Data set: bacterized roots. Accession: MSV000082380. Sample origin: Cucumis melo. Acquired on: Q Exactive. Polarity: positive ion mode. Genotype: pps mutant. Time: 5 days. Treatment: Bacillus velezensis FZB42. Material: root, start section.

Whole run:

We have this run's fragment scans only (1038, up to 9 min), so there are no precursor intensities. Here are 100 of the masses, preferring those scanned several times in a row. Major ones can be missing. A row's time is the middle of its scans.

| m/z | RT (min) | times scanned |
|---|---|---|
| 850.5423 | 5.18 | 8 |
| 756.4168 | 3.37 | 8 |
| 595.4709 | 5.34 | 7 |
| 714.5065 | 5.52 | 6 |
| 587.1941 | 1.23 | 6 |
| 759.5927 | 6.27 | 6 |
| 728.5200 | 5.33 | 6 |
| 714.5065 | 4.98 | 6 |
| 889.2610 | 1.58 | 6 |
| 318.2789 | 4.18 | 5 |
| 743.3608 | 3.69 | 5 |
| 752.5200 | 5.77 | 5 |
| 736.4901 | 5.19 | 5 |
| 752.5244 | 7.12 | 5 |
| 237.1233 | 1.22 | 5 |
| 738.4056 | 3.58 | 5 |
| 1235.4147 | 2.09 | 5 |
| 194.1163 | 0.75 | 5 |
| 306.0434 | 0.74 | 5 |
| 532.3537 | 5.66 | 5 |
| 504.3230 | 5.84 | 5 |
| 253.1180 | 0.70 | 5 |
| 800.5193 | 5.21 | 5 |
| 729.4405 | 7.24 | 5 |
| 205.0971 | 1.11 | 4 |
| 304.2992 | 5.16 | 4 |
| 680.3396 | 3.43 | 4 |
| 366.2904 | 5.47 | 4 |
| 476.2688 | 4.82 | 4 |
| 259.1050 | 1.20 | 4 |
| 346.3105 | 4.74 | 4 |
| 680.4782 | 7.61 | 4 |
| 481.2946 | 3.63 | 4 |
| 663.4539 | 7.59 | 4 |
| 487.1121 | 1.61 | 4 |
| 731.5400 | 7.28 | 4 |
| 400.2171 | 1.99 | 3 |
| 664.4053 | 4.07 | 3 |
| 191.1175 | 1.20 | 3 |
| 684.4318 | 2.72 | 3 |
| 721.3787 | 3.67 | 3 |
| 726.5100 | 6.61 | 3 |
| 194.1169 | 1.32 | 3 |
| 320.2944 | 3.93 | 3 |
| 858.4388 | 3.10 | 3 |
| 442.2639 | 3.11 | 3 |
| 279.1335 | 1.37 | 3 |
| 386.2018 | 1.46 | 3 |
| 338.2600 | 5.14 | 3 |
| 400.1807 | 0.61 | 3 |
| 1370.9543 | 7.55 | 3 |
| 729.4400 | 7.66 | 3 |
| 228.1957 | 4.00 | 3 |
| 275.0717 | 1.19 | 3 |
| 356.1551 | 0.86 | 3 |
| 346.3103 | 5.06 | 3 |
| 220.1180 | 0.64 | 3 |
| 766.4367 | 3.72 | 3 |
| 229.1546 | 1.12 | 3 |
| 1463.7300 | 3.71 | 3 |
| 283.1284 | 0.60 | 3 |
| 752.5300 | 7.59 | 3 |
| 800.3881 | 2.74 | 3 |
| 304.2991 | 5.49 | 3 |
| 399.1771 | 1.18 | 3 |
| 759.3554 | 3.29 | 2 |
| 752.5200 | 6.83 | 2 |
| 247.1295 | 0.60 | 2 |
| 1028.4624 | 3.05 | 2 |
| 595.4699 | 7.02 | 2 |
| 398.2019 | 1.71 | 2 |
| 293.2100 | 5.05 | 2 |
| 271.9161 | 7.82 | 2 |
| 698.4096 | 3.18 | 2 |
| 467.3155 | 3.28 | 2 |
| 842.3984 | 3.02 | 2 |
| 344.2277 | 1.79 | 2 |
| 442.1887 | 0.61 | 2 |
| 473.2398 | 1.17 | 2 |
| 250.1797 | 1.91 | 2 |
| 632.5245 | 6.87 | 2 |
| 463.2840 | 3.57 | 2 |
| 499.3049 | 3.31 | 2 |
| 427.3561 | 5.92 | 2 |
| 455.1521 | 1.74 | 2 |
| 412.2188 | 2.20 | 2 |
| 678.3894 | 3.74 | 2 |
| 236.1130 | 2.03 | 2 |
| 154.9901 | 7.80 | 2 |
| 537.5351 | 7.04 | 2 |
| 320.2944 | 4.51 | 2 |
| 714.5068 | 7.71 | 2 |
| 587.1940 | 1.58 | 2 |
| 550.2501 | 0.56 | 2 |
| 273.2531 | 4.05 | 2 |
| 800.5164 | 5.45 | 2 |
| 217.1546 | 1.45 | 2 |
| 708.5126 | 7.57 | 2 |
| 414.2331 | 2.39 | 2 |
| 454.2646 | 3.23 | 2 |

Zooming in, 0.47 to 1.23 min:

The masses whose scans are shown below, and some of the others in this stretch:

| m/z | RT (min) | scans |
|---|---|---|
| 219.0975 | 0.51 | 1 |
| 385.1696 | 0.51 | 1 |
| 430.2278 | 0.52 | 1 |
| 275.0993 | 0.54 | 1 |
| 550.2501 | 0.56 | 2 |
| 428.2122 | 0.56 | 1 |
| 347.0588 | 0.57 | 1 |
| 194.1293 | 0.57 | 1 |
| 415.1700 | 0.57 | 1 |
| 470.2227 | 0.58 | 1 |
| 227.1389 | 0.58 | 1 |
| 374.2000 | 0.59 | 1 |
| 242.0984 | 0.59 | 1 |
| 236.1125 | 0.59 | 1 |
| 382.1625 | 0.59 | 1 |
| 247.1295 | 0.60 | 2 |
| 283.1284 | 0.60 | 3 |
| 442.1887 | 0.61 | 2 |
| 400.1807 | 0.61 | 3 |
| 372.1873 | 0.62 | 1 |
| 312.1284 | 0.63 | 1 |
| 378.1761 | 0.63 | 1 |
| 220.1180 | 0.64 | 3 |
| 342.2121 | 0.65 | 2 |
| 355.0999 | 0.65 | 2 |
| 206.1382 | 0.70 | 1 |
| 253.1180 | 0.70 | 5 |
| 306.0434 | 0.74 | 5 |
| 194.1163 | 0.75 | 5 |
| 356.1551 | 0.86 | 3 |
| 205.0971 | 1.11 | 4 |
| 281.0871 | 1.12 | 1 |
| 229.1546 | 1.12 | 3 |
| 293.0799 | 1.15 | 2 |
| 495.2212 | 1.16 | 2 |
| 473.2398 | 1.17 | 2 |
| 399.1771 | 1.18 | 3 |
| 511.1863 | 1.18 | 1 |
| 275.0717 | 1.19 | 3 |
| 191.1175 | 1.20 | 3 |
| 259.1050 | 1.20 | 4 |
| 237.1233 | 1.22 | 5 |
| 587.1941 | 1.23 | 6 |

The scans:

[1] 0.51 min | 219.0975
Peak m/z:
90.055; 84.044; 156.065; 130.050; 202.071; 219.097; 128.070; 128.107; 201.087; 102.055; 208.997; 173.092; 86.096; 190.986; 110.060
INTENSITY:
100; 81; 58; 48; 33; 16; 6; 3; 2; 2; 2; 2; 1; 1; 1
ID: Likely gamma-glutamyl-beta-alanine, NC(CCC(=O)NCCC(=O)O)C(=O)O (C8H14N2O5, [M+H]+). Estimated probability 0.77.
Peak formulas, by exact mass: 84.044 C4H6NO+; 90.055 C3H8NO2+; 128.070 C6H10NO2+; 130.050 C5H8NO3+; 156.065 C7H10NO3+; 202.071 C8H12NO5+; 219.097 precursor
Chance of each structure for C8H14N2O5 [M+H]+: gamma-glutamyl-beta-alanine, NC(CCC(=O)NCCC(=O)O)C(=O)O 77%; CC(NC(=O)CCC(N)C(=O)O)C(=O)O 4%; not listed 19%

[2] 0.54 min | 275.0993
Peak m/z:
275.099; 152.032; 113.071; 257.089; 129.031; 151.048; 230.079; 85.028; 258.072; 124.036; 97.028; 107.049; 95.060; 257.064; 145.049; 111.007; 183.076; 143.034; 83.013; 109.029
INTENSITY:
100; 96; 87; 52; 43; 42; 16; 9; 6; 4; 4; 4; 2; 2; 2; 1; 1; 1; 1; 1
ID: Ion formula probably C12H16N2NaO4+. Estimated probability 0.54.
Peak formulas, by exact mass: 85.028 C4H5O2+; 113.071 C5H9N2O+; 124.036 C4H7NNaO2+; 129.031 C7H6NaO+; 151.048 C5H8N2NaO2+; 152.032 C5H7NNaO3+; 230.079 C11H13NNaO3+; 257.089 C12H14N2NaO3+; 258.072 C12H13NNaO4+; 275.099 precursor
Chance of each structure for C12H16N2O4 [M+Na]+: NC(CCC(=O)NCc1ccccc1O)C(=O)O 21%; NC(CCC(=O)NCc1ccc(O)cc1)C(=O)O 10%; not listed 69%

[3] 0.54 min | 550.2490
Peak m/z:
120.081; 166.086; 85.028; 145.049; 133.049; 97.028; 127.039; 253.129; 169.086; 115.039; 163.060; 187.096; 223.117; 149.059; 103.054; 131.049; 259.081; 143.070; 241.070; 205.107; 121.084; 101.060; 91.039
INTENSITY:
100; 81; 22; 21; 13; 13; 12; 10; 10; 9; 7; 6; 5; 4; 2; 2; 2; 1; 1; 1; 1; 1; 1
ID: Formula candidates: C24H40NO13+ 0.90. The first would be C24H36O13 as [M+NH4]+. Assuming C24H40NO13+: fragments: 253.129 C10H21O7+, 223.117 C9H19O6+, 187.096 C9H15O4+, 169.086 C9H13O3+, 166.086 C9H12NO2+, 163.060 C6H11O5+, 145.049 C6H9O4+, 133.049 C5H9O4+, 127.039 C6H7O3+, 115.039 C5H7O3+, 97.028 C5H5O2+, 85.028 C4H5O2+.

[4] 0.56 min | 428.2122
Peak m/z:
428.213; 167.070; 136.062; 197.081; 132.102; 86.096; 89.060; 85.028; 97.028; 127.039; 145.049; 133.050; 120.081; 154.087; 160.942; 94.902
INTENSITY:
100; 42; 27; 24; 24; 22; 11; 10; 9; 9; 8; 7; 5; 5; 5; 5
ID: Small ions: 145.049 C6H9O4+, 136.062 C5H6N5+, 132.102 C6H14NO2+, 127.039 C6H7O3+, 120.081 C8H10N+, 97.028 C5H5O2+, 89.060 C4H9O2+, 86.096 C5H12N+, 85.028 C4H5O2+. Possible markers: 136.062 (protonated adenine), 89.060 (polyethylene glycol unit), 86.096 (leucine or isoleucine immonium).

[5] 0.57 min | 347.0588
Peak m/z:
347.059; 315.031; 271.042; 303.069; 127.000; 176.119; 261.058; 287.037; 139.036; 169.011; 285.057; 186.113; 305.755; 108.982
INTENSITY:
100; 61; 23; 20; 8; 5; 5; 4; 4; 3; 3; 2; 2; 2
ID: Ion formula probably C11H16NaO11+. Estimated probability 0.70.
Peak formulas, by exact mass: 127.000 C3H4NaO4+; 139.036 C5H8NaO3+; 169.011 C5H6NaO5+; 261.058 C8H14NaO8+; 271.042 C9H12NaO8+; 285.057 C10H14NaO8+; 287.037 C9H12NaO9+; 303.069 C10H16NaO9+; 315.031 C10H12NaO10+; 347.059 precursor

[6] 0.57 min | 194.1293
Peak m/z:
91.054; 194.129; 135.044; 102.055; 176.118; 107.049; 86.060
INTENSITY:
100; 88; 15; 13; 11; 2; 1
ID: Composition C10H16N3O+; not identified further. This scan alone may not settle the call. Estimated probability 0.94.
Peak formulas, by exact mass: 91.054 C7H7+; 176.118 C10H14N3+; 194.129 precursor

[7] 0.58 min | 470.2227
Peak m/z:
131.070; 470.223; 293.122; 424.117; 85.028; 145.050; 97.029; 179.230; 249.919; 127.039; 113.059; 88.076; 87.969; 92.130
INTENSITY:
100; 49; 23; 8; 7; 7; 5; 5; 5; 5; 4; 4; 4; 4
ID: Likely formula C19H32O12 ([M+NH4]+, ion C19H36NO12+). Estimated probability 0.72.
Peak formulas, by exact mass: 85.028 C4H5O2+; 97.029 C5H5O2+; 113.059 C6H9O2+; 127.039 C6H7O3+; 131.070 C6H11O3+; 145.050 C6H9O4+; 293.122 C12H21O8+; 470.223 precursor

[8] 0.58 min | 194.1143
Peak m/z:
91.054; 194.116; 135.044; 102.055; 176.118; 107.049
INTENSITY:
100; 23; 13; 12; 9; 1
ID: Small ions: 102.055 C4H8NO2+.

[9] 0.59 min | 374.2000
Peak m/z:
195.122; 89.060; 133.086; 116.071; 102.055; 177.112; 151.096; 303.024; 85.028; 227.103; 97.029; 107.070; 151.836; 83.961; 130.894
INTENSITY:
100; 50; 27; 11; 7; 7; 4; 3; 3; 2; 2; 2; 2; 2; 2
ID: Tentatively OCCOCCOCCOCCOC1OC(CO)C(O)C(O)C1O or a related isomer (C14H28O10, [M+NH4]+). Estimated probability 0.69.
Peak formulas, by exact mass: 89.060 C4H9O2+; 133.086 C6H13O3+; 177.112 C8H17O4+; 195.122 C8H19O5+

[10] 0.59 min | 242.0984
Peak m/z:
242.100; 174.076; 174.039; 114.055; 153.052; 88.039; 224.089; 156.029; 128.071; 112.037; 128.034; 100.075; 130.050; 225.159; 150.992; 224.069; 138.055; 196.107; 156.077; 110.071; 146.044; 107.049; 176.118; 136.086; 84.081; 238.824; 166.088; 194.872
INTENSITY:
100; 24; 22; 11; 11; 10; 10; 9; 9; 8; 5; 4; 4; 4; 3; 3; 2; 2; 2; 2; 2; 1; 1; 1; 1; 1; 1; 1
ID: Likely pantothenic acid, CC(C)(CO)C(O)C(=O)NCCC(=O)O (C9H17NO5, [M+Na]+). Estimated probability 0.71.
Peak formulas, by exact mass: 84.081 C5H10N+; 88.039 C3H6NO2+; 100.075 C5H10NO+; 107.049 C7H7O+; 112.037 C3H7NNaO2+; 114.055 C5H8NO2+; 128.034 C5H6NO3+; 128.071 C6H10NO2+; 130.050 C5H8NO3+; 138.055 C7H8NO2+; 146.044 C5H8NO4+ from *C(O)C(=O)NCCC(=O)O; 153.052 C6H10NaO3+; 174.076 C7H12NO4+; 224.089 C9H15NNaO4+; 242.100 precursor
Chance of each structure for C9H17NO5 [M+Na]+: pantothenic acid, CC(C)(CO)C(O)C(=O)NCCC(=O)O 71%; not listed 29%

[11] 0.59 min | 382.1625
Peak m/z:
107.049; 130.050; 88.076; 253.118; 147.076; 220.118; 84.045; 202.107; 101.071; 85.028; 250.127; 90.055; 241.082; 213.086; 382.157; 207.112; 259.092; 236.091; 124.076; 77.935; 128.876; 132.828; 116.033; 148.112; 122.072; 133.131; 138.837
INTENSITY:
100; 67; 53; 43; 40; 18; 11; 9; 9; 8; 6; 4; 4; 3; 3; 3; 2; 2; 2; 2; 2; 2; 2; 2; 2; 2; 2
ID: Ion formula probably C17H24N3O7+. Estimated probability 0.75.
Peak formulas, by exact mass: 84.045 C4H6NO+; 85.028 C4H5O2+; 88.076 C4H10NO+; 90.055 C3H8NO2+; 101.071 C4H9N2O+; 107.049 C7H7O+; 130.050 C5H8NO3+; 147.076 C5H11N2O3+; 202.107 C9H16NO4+; 220.118 C9H18NO5+; 250.127 C10H20NO6+; 253.118 C12H17N2O4+; 382.157 precursor

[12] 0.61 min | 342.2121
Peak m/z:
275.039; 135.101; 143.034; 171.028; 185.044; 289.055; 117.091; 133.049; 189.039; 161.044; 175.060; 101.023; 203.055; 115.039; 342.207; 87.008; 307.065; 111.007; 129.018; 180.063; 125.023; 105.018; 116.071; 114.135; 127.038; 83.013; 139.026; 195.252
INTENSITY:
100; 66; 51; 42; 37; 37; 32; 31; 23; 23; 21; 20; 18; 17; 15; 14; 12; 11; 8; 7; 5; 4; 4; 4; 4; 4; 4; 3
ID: Small ions: 135.101 C6H15O3+, 117.091 C6H13O2+, 115.039 C5H7O3+, 111.007 C5H3O3+, 101.023 C4H5O3+, 87.008 C3H3O3+.

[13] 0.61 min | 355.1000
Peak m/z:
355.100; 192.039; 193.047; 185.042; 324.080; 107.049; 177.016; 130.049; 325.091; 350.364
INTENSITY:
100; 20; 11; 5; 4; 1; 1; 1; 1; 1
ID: Tentatively Leonuriside A, COc1cc(O)cc(OC)c1OC1OC(CO)C(O)C(O)C1O or a related isomer (C14H20O9, [M+Na]+). Estimated probability 0.52.
Peak formulas, by exact mass: 107.049 C7H7O+; 177.016 C7H6NaO4+; 185.042 C6H10NaO5+; 192.039 C8H9NaO4+•; 193.047 C8H10NaO4+; 324.080 C13H17NaO8+•; 355.100 precursor
Chance of each structure for C14H20O9 [M+Na]+: Leonuriside A, COc1cc(O)cc(OC)c1OC1OC(CO)C(O)C(O)C1O 32%; Koaburaside, COc1cc(OC2OC(CO)C(O)C(O)C2O)cc(OC)c1O 16%; not listed 52%

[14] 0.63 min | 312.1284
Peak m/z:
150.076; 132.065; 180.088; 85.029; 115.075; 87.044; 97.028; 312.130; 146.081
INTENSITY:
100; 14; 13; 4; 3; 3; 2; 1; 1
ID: Formula candidates: C11H22NO9+ 0.85. Assuming C11H22NO9+: assigned ions: 150.076 C5H12NO4+, 85.029 C4H5O2+. Precursor loses C6H10O5 to 150.076, C6H12O6 to 132.065.

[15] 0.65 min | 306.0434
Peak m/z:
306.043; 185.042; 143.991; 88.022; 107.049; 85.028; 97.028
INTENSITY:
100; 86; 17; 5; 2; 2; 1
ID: Likely CN(C)C(=S)SC1OC(CO)C(O)C(O)C1O (C9H17NO5S2, [M+Na]+). Estimated probability 0.75.
Peak formulas, by exact mass: 88.022 C3H6NS+; 143.991 C3H7NNaS2+; 306.043 precursor
Chance of each structure for C9H17NO5S2 [M+Na]+: CN(C)C(=S)SC1OC(CO)C(O)C(O)C1O 75%; not listed 25%

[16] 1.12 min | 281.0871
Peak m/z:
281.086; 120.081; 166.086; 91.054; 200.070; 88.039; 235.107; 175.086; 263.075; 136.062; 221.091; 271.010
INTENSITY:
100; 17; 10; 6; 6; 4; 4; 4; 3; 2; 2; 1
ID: Formula candidates: C11H13N4O5+ 0.13. Precursor loses H2O to 263.075. Small ions: 136.062 C5H6N5+, 88.039 C3H6NO2+.

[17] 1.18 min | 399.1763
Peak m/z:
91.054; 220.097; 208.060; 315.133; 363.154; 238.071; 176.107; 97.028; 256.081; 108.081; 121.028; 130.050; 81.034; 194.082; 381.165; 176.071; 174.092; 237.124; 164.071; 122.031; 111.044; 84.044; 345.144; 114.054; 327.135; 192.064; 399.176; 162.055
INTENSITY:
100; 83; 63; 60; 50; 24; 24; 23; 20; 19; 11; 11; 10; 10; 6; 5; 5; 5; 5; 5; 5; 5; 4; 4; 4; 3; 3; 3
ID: Likely metal adduct ion. Estimated probability 0.61.

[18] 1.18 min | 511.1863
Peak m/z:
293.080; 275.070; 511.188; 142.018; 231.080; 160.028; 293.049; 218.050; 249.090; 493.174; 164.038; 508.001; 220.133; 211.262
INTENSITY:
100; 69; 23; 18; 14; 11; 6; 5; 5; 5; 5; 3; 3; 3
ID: Formula candidates: C25H32N2NaO6S+ 0.26.

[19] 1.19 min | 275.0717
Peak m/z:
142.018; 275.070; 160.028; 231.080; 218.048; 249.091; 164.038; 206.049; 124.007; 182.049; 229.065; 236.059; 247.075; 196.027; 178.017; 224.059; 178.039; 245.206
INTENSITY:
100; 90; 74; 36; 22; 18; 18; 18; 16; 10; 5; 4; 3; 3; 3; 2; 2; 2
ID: Reads as calcium adduct ion (CaC15H13N3+). Estimated probability 0.51.

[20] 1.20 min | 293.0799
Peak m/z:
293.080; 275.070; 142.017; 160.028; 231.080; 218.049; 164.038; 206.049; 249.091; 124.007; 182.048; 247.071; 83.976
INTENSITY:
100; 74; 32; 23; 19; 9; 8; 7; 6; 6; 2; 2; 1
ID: Reads as calcium adduct ion (CaC12H17N2O4+). Estimated probability 0.71.

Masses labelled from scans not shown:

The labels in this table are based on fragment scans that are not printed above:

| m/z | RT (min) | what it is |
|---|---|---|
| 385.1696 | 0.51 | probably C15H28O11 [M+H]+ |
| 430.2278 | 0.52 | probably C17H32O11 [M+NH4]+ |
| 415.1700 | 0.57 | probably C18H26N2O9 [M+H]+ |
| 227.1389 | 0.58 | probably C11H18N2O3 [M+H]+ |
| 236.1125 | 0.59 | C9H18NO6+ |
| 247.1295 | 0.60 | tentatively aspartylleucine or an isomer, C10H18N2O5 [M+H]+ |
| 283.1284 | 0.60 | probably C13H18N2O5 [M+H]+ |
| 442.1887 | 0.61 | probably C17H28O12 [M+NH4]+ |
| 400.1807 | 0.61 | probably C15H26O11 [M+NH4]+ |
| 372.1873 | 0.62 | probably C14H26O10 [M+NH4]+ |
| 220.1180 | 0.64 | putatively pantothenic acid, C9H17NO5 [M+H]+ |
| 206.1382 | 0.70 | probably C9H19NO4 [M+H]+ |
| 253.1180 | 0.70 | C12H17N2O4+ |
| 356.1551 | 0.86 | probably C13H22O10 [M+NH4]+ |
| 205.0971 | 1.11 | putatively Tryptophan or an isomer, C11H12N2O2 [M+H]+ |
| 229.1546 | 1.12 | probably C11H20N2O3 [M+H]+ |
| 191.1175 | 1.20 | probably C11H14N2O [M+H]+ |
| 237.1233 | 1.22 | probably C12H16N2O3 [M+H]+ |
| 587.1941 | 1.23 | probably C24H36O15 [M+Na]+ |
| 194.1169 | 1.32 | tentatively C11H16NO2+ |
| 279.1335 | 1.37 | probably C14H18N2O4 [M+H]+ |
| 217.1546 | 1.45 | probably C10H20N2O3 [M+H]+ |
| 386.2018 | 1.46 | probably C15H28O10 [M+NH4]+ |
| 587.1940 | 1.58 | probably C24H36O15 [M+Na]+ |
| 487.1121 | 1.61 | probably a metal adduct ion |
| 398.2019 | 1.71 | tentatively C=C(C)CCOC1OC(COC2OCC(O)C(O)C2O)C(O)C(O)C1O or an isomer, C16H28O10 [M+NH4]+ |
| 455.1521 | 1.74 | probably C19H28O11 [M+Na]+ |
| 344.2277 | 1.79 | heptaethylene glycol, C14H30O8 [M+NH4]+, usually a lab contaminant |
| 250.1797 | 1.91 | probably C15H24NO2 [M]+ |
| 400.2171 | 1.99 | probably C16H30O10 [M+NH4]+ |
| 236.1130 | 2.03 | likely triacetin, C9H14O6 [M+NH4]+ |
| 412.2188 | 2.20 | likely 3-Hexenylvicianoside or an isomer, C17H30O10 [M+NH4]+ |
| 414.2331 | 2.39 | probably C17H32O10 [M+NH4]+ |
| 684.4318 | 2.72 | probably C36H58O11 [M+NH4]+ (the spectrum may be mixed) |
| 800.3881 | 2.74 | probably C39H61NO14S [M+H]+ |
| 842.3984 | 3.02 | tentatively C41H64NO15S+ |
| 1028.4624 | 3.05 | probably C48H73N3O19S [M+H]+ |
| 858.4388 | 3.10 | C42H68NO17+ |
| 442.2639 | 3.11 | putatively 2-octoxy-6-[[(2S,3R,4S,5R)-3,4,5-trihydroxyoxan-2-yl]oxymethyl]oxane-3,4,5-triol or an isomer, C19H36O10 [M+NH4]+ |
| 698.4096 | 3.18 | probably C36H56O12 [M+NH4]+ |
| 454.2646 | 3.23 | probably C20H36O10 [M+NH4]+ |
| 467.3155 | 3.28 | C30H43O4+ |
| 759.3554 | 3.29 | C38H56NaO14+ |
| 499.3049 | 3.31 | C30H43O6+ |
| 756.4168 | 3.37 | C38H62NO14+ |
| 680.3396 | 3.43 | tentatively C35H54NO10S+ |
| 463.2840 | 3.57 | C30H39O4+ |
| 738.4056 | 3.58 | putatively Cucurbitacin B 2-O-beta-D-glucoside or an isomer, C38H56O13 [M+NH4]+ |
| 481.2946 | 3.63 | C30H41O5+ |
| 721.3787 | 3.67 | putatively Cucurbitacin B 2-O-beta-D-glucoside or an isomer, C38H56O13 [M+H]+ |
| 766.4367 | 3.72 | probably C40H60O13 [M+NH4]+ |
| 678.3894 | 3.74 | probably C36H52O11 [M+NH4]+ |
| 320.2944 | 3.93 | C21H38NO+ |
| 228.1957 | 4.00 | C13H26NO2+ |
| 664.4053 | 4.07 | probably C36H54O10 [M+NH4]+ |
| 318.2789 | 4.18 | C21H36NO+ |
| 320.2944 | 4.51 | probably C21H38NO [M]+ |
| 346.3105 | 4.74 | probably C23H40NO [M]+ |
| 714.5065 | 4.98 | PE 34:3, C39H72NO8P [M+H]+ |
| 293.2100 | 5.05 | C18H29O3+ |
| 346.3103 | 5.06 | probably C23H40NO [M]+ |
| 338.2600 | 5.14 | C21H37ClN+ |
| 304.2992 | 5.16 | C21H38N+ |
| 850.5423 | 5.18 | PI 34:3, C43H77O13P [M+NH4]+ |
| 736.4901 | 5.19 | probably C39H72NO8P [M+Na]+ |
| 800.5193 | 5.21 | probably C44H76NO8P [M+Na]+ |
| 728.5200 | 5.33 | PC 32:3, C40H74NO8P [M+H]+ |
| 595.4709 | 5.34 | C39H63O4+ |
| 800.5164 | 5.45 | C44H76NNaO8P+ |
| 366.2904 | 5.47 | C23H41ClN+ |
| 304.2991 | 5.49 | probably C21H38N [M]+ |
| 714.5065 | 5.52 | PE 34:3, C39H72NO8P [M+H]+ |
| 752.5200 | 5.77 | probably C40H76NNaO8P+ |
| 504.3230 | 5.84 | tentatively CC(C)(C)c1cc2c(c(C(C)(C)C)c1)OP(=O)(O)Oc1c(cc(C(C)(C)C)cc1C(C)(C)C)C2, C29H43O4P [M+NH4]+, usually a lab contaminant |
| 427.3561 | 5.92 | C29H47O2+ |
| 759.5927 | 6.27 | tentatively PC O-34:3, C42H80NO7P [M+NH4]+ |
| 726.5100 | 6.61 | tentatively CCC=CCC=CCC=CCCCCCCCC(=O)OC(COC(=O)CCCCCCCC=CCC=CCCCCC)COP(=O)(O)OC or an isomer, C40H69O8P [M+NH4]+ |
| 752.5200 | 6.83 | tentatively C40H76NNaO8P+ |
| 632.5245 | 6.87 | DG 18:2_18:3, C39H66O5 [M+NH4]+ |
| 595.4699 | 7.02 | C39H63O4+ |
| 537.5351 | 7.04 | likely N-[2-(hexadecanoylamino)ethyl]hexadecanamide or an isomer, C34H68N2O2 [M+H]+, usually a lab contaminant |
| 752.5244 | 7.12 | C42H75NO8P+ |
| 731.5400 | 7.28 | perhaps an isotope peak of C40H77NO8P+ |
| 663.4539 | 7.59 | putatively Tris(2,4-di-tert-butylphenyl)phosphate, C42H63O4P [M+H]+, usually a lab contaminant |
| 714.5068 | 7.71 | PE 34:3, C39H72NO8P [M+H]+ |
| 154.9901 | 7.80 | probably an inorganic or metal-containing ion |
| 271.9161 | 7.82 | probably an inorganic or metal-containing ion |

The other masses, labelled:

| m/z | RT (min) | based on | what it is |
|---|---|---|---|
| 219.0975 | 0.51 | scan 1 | likely gamma-glutamyl-beta-alanine, C8H14N2O5 [M+H]+ |
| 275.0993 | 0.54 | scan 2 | tentatively C12H16N2NaO4+ |
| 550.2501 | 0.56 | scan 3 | unassigned |
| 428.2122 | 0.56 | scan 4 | unassigned |
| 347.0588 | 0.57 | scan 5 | tentatively C11H16NaO11+ |
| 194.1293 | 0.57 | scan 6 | probably C10H16N3O+ |
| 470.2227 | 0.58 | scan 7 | probably C19H32O12 [M+NH4]+ |
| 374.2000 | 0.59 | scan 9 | tentatively OCCOCCOCCOCCOC1OC(CO)C(O)C(O)C1O or an isomer, C14H28O10 [M+NH4]+, usually a lab contaminant |
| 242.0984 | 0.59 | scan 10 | likely pantothenic acid, C9H17NO5 [M+Na]+ |
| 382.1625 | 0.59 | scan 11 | tentatively C17H24N3O7+ |
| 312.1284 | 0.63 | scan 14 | unassigned |
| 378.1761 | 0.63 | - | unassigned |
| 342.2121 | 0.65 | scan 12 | unassigned |
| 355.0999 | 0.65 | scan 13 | tentatively Leonuriside A or an isomer, C14H20O9 [M+Na]+ |
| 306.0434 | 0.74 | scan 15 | likely CN(C)C(=S)SC1OC(CO)C(O)C(O)C1O, C9H17NO5S2 [M+Na]+ |
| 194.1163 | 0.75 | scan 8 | unassigned |
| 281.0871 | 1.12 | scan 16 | unassigned |
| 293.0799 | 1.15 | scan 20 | probably a calcium adduct ion |
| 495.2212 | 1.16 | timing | probably [2M+Na]+ of the molecule that gives 237.1233 (C12H16N2O3) |
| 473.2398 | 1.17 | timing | probably [2M+H]+ of the molecule that gives 237.1233 (C12H16N2O3) |
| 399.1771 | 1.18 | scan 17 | probably a metal adduct ion |
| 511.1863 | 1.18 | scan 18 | unassigned |
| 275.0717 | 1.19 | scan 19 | probably a calcium adduct ion |
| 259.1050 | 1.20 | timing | probably [M+Na]+ of the molecule that gives 237.1233 (C12H16N2O3) |
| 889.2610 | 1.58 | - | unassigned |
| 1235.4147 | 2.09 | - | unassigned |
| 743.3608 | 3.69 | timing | probably [M+Na]+ of the molecule that gives 721.3787 (putatively Cucurbitacin B 2-O-beta-D-glucoside or an isomer) |
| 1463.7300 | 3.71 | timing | probably [2M+Na]+ of the molecule that gives 721.3787 (putatively Cucurbitacin B 2-O-beta-D-glucoside or an isomer) |
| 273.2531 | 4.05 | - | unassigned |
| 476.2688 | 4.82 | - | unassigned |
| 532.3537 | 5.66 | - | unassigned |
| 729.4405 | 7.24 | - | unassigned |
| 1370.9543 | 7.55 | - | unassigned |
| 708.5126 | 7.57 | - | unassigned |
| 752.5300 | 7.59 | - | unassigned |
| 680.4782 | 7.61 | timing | probably [M+NH4]+ of the molecule that gives 663.4539 (putatively Tris(2,4-di-tert-butylphenyl)phosphate), usually a lab contaminant |
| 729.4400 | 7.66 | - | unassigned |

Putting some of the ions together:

- At 1.22 min, 4 masses probably come from one molecule, C12H16N2O3: 237.1233 [M+H]+, 259.1050 [M+Na]+, 473.2398 [2M+H]+ and 495.2212 [2M+Na]+.
- At 3.67 min, 3 masses probably come from one molecule, putatively Cucurbitacin B 2-O-beta-D-glucoside or an isomer (C38H56O13): 721.3787 [M+H]+, 743.3608 [M+Na]+ and 1463.7300 [2M+Na]+.
- At 7.59 min, 2 masses probably come from one molecule, putatively Tris(2,4-di-tert-butylphenyl)phosphate (C42H63O4P), usually a lab contaminant: 663.4539 [M+H]+ and 680.4782 [M+NH4]+.